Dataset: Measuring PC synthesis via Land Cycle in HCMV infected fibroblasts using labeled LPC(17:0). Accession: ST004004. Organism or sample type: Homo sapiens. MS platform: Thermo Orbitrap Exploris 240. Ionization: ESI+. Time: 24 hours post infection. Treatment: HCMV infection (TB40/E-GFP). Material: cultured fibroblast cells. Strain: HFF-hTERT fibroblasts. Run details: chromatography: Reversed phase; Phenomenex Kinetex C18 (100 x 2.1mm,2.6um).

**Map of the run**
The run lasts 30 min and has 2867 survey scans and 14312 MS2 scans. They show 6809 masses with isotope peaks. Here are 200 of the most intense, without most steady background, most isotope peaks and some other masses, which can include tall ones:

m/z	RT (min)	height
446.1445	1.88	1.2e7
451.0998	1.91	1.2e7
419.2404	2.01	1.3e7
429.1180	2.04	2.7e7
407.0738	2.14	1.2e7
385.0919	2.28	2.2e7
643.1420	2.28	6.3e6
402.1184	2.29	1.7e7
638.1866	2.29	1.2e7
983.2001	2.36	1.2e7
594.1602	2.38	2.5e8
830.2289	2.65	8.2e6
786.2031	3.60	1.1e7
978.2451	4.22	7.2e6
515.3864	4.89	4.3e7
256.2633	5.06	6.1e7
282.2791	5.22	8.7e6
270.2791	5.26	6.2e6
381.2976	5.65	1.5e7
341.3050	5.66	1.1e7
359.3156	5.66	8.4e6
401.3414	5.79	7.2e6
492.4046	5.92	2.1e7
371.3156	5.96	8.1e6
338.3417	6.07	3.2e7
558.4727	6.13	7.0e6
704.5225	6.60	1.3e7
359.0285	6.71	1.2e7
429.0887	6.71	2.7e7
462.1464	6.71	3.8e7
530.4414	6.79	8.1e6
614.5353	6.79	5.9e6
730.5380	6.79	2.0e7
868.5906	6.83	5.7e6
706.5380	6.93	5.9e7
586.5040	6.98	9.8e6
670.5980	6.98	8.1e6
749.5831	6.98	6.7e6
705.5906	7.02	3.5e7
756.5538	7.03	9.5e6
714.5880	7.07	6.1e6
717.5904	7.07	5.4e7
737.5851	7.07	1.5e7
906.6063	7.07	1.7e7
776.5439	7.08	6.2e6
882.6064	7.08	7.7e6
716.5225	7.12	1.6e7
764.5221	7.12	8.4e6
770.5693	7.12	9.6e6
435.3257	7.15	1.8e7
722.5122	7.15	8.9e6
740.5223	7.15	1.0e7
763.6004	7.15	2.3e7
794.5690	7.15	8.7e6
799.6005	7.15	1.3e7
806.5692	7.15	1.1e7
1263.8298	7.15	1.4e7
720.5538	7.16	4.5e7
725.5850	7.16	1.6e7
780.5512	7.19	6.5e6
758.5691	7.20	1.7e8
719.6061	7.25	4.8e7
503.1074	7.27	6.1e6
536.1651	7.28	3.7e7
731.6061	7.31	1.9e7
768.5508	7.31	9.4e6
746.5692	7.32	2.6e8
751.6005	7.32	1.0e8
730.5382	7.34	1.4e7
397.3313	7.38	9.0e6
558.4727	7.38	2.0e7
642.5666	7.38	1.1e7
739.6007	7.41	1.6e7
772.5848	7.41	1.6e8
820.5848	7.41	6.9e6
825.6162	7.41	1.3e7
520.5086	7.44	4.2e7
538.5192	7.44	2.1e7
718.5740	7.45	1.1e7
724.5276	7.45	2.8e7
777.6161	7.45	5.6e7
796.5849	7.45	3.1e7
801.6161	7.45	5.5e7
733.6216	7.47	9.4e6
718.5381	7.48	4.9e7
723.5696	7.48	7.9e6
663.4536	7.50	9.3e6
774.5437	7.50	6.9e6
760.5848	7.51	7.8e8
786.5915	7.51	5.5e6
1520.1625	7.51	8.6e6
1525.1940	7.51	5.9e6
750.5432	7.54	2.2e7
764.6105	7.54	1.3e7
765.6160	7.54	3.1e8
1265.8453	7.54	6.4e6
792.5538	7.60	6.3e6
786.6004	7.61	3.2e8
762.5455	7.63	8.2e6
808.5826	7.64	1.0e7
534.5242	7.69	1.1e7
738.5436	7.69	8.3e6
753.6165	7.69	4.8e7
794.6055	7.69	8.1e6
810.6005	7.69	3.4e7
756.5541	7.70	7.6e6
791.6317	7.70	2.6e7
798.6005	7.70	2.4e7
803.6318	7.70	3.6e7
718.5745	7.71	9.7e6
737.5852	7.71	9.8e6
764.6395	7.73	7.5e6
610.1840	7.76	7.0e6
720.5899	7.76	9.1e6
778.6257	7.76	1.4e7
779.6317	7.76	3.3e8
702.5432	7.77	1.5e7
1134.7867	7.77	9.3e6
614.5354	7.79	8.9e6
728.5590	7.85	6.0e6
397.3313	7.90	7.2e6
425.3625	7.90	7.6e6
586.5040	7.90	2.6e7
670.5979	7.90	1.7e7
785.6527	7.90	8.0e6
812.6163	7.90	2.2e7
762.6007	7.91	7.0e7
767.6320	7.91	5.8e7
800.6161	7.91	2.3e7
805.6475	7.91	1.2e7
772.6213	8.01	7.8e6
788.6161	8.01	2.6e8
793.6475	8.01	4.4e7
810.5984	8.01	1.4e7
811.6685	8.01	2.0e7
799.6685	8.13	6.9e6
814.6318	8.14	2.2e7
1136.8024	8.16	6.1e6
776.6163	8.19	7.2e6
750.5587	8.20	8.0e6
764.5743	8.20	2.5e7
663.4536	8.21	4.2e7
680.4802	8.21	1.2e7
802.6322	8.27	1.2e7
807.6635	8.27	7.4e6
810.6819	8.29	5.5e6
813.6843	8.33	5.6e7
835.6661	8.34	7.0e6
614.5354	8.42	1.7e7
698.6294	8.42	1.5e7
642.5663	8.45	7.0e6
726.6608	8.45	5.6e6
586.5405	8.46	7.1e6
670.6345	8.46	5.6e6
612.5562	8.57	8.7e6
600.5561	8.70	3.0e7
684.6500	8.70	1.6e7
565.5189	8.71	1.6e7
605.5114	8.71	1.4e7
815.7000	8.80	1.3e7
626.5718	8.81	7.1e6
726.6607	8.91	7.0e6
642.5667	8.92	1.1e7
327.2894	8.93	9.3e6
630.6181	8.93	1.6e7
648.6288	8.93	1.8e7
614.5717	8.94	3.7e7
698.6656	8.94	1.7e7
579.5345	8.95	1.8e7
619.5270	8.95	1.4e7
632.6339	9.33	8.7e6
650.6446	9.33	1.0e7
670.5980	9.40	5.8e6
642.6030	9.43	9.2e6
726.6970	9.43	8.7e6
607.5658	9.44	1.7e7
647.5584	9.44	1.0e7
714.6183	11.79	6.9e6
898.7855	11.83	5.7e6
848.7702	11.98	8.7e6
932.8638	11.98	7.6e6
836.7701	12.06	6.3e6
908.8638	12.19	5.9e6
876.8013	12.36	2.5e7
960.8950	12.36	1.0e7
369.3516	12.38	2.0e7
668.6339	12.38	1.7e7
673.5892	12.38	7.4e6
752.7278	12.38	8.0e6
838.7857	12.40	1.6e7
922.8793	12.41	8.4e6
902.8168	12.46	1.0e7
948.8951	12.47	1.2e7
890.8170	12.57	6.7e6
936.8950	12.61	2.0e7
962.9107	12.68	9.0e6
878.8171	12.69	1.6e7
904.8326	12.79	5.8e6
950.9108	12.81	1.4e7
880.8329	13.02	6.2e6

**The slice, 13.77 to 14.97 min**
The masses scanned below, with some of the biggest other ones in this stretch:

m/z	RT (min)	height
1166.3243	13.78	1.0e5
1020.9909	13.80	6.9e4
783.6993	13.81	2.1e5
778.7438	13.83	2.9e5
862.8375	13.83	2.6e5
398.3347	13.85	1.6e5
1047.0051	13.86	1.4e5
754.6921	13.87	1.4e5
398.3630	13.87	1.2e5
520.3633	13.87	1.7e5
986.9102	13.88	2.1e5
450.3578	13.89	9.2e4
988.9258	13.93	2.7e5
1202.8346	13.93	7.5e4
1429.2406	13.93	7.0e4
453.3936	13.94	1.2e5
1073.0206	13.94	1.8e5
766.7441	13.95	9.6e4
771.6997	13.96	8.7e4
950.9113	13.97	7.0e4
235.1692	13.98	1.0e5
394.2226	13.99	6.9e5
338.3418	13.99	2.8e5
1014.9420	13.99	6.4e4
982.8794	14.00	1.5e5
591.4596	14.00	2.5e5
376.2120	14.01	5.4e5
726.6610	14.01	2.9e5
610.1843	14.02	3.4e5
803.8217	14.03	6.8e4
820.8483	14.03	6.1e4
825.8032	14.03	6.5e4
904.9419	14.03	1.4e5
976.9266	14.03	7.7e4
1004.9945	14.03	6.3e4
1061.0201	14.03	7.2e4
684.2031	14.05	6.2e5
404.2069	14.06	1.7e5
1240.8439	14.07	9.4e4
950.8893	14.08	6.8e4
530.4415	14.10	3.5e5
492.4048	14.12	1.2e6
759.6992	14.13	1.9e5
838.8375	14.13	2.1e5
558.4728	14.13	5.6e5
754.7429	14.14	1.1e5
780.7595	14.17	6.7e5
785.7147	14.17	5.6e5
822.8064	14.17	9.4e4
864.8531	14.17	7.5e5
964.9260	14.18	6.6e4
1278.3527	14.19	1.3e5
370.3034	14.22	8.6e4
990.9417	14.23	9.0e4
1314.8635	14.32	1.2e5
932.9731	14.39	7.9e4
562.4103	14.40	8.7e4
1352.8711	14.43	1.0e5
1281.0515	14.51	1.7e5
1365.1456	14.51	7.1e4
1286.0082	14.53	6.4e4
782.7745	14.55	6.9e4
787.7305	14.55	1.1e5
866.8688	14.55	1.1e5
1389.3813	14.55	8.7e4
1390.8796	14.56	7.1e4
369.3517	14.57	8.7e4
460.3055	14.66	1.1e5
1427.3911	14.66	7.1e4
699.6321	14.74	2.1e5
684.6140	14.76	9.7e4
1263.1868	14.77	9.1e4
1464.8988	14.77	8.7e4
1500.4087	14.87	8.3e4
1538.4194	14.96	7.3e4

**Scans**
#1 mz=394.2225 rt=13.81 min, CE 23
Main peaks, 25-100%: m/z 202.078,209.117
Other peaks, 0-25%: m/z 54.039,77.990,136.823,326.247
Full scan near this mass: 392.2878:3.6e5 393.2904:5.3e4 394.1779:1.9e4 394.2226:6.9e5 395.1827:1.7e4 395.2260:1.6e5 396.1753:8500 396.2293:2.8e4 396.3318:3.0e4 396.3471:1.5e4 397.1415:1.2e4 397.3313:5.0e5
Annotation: Best ion formula, uncertain: C21H32NO6+. Another ion of the same compound would help confirm this.
Assigned peaks: 209.117 C12H17O3+

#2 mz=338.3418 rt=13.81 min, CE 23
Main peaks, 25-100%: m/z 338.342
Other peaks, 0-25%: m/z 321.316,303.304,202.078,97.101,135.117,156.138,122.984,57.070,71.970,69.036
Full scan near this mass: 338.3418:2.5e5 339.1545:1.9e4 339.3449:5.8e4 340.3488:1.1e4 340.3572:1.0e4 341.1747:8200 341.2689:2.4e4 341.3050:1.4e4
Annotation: A weak lead: FA 22:1 amide, C22H43NO, [M+H]+.
Assigned peaks: 338.342 C22H44NO+ precursor | 321.316 C22H41O+ | 303.304 C22H39+ | 156.138 C9H18NO+ | 135.117 C10H15+ | 97.101 C7H13+ | 57.070 C4H9+

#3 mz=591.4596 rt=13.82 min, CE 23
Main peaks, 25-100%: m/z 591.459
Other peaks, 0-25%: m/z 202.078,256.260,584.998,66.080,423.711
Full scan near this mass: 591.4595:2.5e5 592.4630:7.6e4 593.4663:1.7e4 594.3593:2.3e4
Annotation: Best ion formula, uncertain: C34H64NaO6+. This scan alone may not settle the call.

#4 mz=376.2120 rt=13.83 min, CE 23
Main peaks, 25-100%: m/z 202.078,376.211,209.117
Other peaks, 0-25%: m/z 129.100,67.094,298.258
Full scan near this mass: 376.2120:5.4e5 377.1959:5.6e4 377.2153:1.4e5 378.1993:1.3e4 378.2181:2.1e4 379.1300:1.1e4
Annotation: Best ion formula, uncertain: C21H30NO5+. This scan alone may not settle the call.
Assigned peaks: 376.211 C21H30NO5+ precursor | 209.117 C12H17O3+

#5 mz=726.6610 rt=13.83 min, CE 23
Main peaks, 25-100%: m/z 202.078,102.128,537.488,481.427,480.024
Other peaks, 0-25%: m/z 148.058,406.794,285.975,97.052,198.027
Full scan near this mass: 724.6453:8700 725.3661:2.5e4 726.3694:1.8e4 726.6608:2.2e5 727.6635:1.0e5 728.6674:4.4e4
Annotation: Composition C44H88NO6+; not identified further.

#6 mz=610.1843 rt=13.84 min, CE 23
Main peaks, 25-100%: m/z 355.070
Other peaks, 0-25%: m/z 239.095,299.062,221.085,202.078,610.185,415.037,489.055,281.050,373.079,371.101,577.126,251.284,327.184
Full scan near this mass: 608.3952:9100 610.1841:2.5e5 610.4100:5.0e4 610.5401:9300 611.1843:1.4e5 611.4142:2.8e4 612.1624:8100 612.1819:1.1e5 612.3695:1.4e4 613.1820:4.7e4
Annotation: Likely siloxane background ion.

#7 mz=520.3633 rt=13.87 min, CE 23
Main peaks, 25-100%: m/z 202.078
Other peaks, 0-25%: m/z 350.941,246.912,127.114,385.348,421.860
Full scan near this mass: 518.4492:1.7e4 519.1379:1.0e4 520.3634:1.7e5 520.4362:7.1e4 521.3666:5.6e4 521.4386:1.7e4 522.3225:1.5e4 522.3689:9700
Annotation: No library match. Formula candidates: C30H50NO6+ 0.17.

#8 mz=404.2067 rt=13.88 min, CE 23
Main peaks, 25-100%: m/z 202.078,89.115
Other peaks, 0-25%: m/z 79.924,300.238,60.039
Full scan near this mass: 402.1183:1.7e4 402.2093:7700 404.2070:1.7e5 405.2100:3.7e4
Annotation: Best ion formula, uncertain: C22H30NO6+.

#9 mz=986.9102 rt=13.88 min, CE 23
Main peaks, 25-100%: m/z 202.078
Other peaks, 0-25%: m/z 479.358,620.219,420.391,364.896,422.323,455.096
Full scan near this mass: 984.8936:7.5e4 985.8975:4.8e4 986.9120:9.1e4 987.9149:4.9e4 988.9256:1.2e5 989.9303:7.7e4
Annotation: C63H120NO6+; most likely C63H116O6 as [M+NH4]+. No structure assigned.

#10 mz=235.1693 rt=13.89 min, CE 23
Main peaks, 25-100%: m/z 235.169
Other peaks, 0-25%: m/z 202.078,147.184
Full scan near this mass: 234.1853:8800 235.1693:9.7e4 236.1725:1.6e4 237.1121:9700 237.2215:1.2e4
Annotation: Best ion formula, uncertain: C15H23O2+. This scan alone may not settle the call.

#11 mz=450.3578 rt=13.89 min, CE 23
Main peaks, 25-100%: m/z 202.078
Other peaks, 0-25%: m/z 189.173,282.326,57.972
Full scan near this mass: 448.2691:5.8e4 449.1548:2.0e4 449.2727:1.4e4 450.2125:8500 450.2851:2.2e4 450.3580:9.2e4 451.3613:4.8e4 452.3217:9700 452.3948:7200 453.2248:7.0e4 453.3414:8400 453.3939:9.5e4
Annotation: Best ion formula, uncertain: C27H48NO4+.

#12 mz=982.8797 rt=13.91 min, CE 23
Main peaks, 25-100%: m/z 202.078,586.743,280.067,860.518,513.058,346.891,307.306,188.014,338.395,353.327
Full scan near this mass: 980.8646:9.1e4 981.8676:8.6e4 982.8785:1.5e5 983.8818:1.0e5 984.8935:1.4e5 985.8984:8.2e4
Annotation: Best ion formula, uncertain: C63H116NO6+.

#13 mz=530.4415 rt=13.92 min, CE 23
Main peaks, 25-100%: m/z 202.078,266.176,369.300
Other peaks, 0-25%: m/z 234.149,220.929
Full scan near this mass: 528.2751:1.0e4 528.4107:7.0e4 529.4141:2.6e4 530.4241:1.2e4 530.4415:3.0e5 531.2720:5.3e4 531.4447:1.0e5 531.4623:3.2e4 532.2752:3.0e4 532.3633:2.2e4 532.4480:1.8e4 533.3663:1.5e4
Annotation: Best ion formula, uncertain: C30H60NO6+.

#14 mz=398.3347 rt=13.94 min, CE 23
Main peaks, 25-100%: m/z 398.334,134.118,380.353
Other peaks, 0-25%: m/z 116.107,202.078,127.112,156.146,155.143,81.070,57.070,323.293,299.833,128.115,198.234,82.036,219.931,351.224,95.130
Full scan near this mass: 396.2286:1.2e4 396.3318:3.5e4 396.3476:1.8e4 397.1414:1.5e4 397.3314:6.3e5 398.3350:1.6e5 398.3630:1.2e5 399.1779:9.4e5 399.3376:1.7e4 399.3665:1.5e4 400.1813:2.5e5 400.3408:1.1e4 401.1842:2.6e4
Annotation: Composition C24H45O4+; not identified further. The selected precursor is its M+1 isotope peak.

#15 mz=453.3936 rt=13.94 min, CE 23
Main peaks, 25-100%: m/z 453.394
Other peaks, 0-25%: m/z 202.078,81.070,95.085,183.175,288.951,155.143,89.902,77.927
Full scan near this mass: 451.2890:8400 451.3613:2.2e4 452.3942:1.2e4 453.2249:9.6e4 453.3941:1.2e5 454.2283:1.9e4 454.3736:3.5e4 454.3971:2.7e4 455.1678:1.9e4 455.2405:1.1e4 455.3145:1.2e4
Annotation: Composition C28H53O4+; not identified further. This scan alone may not settle the call.

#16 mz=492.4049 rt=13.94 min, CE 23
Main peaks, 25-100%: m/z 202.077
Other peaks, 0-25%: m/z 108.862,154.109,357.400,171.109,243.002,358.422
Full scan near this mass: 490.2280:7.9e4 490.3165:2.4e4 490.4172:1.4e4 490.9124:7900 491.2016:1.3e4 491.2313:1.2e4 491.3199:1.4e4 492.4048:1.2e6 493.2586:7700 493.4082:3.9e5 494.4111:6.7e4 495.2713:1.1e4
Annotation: Best ion formula, uncertain: C30H54NO4+. This scan alone may not settle the call. Much of the strong signal is not assigned to this ion.

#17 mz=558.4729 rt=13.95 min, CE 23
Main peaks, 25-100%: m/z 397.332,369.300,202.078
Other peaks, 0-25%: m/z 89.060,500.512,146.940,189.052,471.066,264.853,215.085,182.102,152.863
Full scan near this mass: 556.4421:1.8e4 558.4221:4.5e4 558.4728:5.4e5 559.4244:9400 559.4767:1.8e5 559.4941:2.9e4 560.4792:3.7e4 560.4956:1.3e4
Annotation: C32H64NO6+; most likely C32H60O6 as [M+NH4]+. No structure assigned.
Chance of each structure for C32H60O6 [M+NH4]+: 2,2-bis(octanoyloxymethyl)butyl decanoate, CCCCCCCCCC(=O)OCC(CC)(COC(=O)CCCCCCC)COC(=O)CCCCCCC 0.08 | other 0.92
Assigned peaks: 397.332 C24H45O4+ | 369.300 C22H41O4+ | 182.102 C6H16NO5+

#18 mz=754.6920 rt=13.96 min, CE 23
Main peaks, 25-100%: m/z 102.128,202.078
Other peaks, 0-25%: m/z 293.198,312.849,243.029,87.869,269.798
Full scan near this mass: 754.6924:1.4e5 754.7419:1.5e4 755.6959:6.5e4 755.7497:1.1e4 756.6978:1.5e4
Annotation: Best ion formula, uncertain: C46H92NO6+.

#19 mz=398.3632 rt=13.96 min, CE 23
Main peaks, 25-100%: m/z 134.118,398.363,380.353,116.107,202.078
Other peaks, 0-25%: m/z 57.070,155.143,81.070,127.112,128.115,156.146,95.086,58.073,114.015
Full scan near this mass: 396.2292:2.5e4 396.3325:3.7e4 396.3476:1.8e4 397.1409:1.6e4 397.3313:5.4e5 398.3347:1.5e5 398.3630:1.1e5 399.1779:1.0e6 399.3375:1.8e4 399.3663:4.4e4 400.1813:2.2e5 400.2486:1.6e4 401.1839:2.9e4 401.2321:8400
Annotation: A weak lead: FA 18:1 amide of diisopropanolamine, C24H47NO3, [M+H]+. The spectrum may be mixed.
Assigned peaks: 398.363 C24H48NO3+ precursor | 380.353 C24H46NO2+ | 155.143 C10H19O+ | 134.118 C6H16NO2+ | 127.112 C8H15O+ | 116.107 C6H14NO+ | 95.086 C7H11+ | 81.070 C6H9+ | 57.070 C4H9+

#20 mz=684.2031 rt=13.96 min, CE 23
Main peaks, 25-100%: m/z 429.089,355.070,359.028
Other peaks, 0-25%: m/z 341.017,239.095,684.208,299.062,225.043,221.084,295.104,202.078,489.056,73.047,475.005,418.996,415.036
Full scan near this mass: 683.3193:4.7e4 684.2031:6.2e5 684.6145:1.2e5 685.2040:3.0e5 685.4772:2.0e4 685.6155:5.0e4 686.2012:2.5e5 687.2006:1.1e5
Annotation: Likely siloxane background ion.

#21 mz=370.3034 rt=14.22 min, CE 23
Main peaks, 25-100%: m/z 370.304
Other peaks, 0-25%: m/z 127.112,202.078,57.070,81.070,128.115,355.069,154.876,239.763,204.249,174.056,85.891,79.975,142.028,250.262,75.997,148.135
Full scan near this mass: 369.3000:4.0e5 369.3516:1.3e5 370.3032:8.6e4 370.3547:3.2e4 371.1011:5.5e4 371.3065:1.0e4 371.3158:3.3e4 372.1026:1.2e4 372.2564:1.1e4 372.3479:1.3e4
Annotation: Composition C22H41O4+; not identified further. The selected precursor is its M+1 isotope peak.

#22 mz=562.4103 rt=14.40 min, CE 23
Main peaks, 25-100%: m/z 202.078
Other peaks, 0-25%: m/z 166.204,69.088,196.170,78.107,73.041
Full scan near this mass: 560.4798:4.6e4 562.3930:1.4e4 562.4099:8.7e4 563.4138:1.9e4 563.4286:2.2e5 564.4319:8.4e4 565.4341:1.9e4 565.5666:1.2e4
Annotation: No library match. Formula candidates: C33H56NO6+ 0.26.

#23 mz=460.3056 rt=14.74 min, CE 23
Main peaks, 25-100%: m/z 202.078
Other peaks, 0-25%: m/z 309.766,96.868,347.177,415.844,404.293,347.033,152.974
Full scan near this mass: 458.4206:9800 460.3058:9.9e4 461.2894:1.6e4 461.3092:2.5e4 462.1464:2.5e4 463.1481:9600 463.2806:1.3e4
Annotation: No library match. Formula candidates: C27H42NO5+ 0.20.

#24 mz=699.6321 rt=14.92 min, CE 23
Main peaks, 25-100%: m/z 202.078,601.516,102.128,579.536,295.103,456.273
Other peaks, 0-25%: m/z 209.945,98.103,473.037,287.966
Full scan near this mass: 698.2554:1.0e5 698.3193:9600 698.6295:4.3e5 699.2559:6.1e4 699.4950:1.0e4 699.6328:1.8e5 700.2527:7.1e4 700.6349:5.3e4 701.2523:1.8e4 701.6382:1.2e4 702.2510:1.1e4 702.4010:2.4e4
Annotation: Best ion formula, uncertain: C42H84NO6+. The selected precursor is its M+1 isotope peak.

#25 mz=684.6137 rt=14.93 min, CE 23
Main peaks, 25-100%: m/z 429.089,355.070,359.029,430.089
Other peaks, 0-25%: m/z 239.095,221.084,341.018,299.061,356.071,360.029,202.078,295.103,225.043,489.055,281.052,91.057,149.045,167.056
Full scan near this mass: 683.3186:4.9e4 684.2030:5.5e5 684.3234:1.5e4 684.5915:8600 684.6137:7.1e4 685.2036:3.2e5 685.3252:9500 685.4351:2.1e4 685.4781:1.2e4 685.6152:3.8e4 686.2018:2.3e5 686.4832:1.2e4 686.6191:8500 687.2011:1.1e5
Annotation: Likely siloxane background ion. The spectrum may be mixed.

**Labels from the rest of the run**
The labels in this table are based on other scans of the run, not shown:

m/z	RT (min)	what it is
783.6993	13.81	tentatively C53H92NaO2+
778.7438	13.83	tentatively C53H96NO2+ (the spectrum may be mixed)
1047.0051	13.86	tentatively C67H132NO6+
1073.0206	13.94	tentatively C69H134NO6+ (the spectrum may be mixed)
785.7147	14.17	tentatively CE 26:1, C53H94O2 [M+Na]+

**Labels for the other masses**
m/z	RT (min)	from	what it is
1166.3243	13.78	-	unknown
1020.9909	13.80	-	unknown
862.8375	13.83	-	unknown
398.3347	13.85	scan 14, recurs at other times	perhaps an isotope peak of C24H45O4+ (perhaps background, or a peak's tail)
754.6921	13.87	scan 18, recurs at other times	tentatively C46H92NO6+ (perhaps background, or a peak's tail)
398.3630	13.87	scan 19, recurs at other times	tentatively FA 18:1 amide of diisopropanolamine, C24H47NO3 [M+H]+ (the spectrum may be mixed), usually a lab contaminant (perhaps background, or a peak's tail)
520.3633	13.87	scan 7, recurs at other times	unknown (perhaps background, or a peak's tail)
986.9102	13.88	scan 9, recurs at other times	probably C63H116O6 [M+NH4]+ (perhaps background, or a peak's tail)
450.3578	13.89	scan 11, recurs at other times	tentatively C27H48NO4+ (perhaps background, or a peak's tail)
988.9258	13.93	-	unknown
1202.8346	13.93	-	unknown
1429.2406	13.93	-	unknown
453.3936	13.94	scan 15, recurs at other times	probably C28H53O4+ (perhaps background, or a peak's tail)
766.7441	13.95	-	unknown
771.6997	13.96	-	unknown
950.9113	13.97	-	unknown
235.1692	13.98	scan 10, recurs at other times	tentatively C15H23O2+ (perhaps background, or a peak's tail)
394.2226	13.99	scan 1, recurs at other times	tentatively C21H32NO6+ (perhaps background, or a peak's tail)
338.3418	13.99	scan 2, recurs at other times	tentatively FA 22:1 amide, C22H43NO [M+H]+, usually a lab contaminant (perhaps background, or a peak's tail)
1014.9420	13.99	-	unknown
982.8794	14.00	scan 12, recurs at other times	tentatively C63H116NO6+ (perhaps background, or a peak's tail)
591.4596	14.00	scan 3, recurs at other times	tentatively C34H64NaO6+ (perhaps background, or a peak's tail)
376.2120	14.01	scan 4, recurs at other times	tentatively C21H30NO5+ (perhaps background, or a peak's tail)
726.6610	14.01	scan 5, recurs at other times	probably C44H88NO6+ (perhaps background, or a peak's tail)
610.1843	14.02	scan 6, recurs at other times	probably a siloxane background ion (perhaps background, or a peak's tail)
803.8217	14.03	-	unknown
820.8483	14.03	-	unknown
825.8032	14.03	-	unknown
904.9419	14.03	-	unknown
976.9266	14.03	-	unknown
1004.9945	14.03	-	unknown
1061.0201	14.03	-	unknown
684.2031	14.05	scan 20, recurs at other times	probably a siloxane background ion (perhaps background, or a peak's tail)
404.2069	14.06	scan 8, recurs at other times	tentatively C22H30NO6+ (perhaps background, or a peak's tail)
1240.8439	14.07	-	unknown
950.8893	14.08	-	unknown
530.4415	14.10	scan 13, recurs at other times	tentatively C30H60NO6+ (perhaps background, or a peak's tail)
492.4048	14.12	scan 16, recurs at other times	tentatively C30H54NO4+ (the spectrum may be mixed) (perhaps background, or a peak's tail)
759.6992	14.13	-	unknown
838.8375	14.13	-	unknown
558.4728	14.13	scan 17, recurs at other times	probably C32H60O6 [M+NH4]+ (perhaps background, or a peak's tail)
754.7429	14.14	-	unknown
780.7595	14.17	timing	probably [M+NH4]+ of the molecule that gives 785.7147 (tentatively CE 26:1)
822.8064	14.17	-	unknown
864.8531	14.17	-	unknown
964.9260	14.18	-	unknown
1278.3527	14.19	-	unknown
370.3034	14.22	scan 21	perhaps an isotope peak of C22H41O4+
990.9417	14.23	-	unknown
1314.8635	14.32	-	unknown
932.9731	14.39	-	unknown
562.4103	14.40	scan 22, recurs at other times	unknown (perhaps background, or a peak's tail)
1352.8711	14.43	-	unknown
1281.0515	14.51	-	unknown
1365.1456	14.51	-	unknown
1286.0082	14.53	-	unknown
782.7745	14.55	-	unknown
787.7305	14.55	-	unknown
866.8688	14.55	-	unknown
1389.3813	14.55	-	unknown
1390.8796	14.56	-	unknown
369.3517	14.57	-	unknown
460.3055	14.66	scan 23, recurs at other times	unknown (perhaps background, or a peak's tail)
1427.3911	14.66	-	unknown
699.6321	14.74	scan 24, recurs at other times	perhaps an isotope peak of C42H84NO6+ (perhaps background, or a peak's tail)
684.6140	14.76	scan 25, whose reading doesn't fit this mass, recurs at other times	unknown (perhaps background, or a peak's tail)
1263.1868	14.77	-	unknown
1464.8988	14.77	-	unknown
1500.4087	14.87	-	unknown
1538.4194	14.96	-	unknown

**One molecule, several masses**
- At 14.17 min, 2 masses probably come from one molecule, tentatively CE 26:1 (C53H94O2): 785.7147 [M+Na]+ and 780.7595 [M+NH4]+.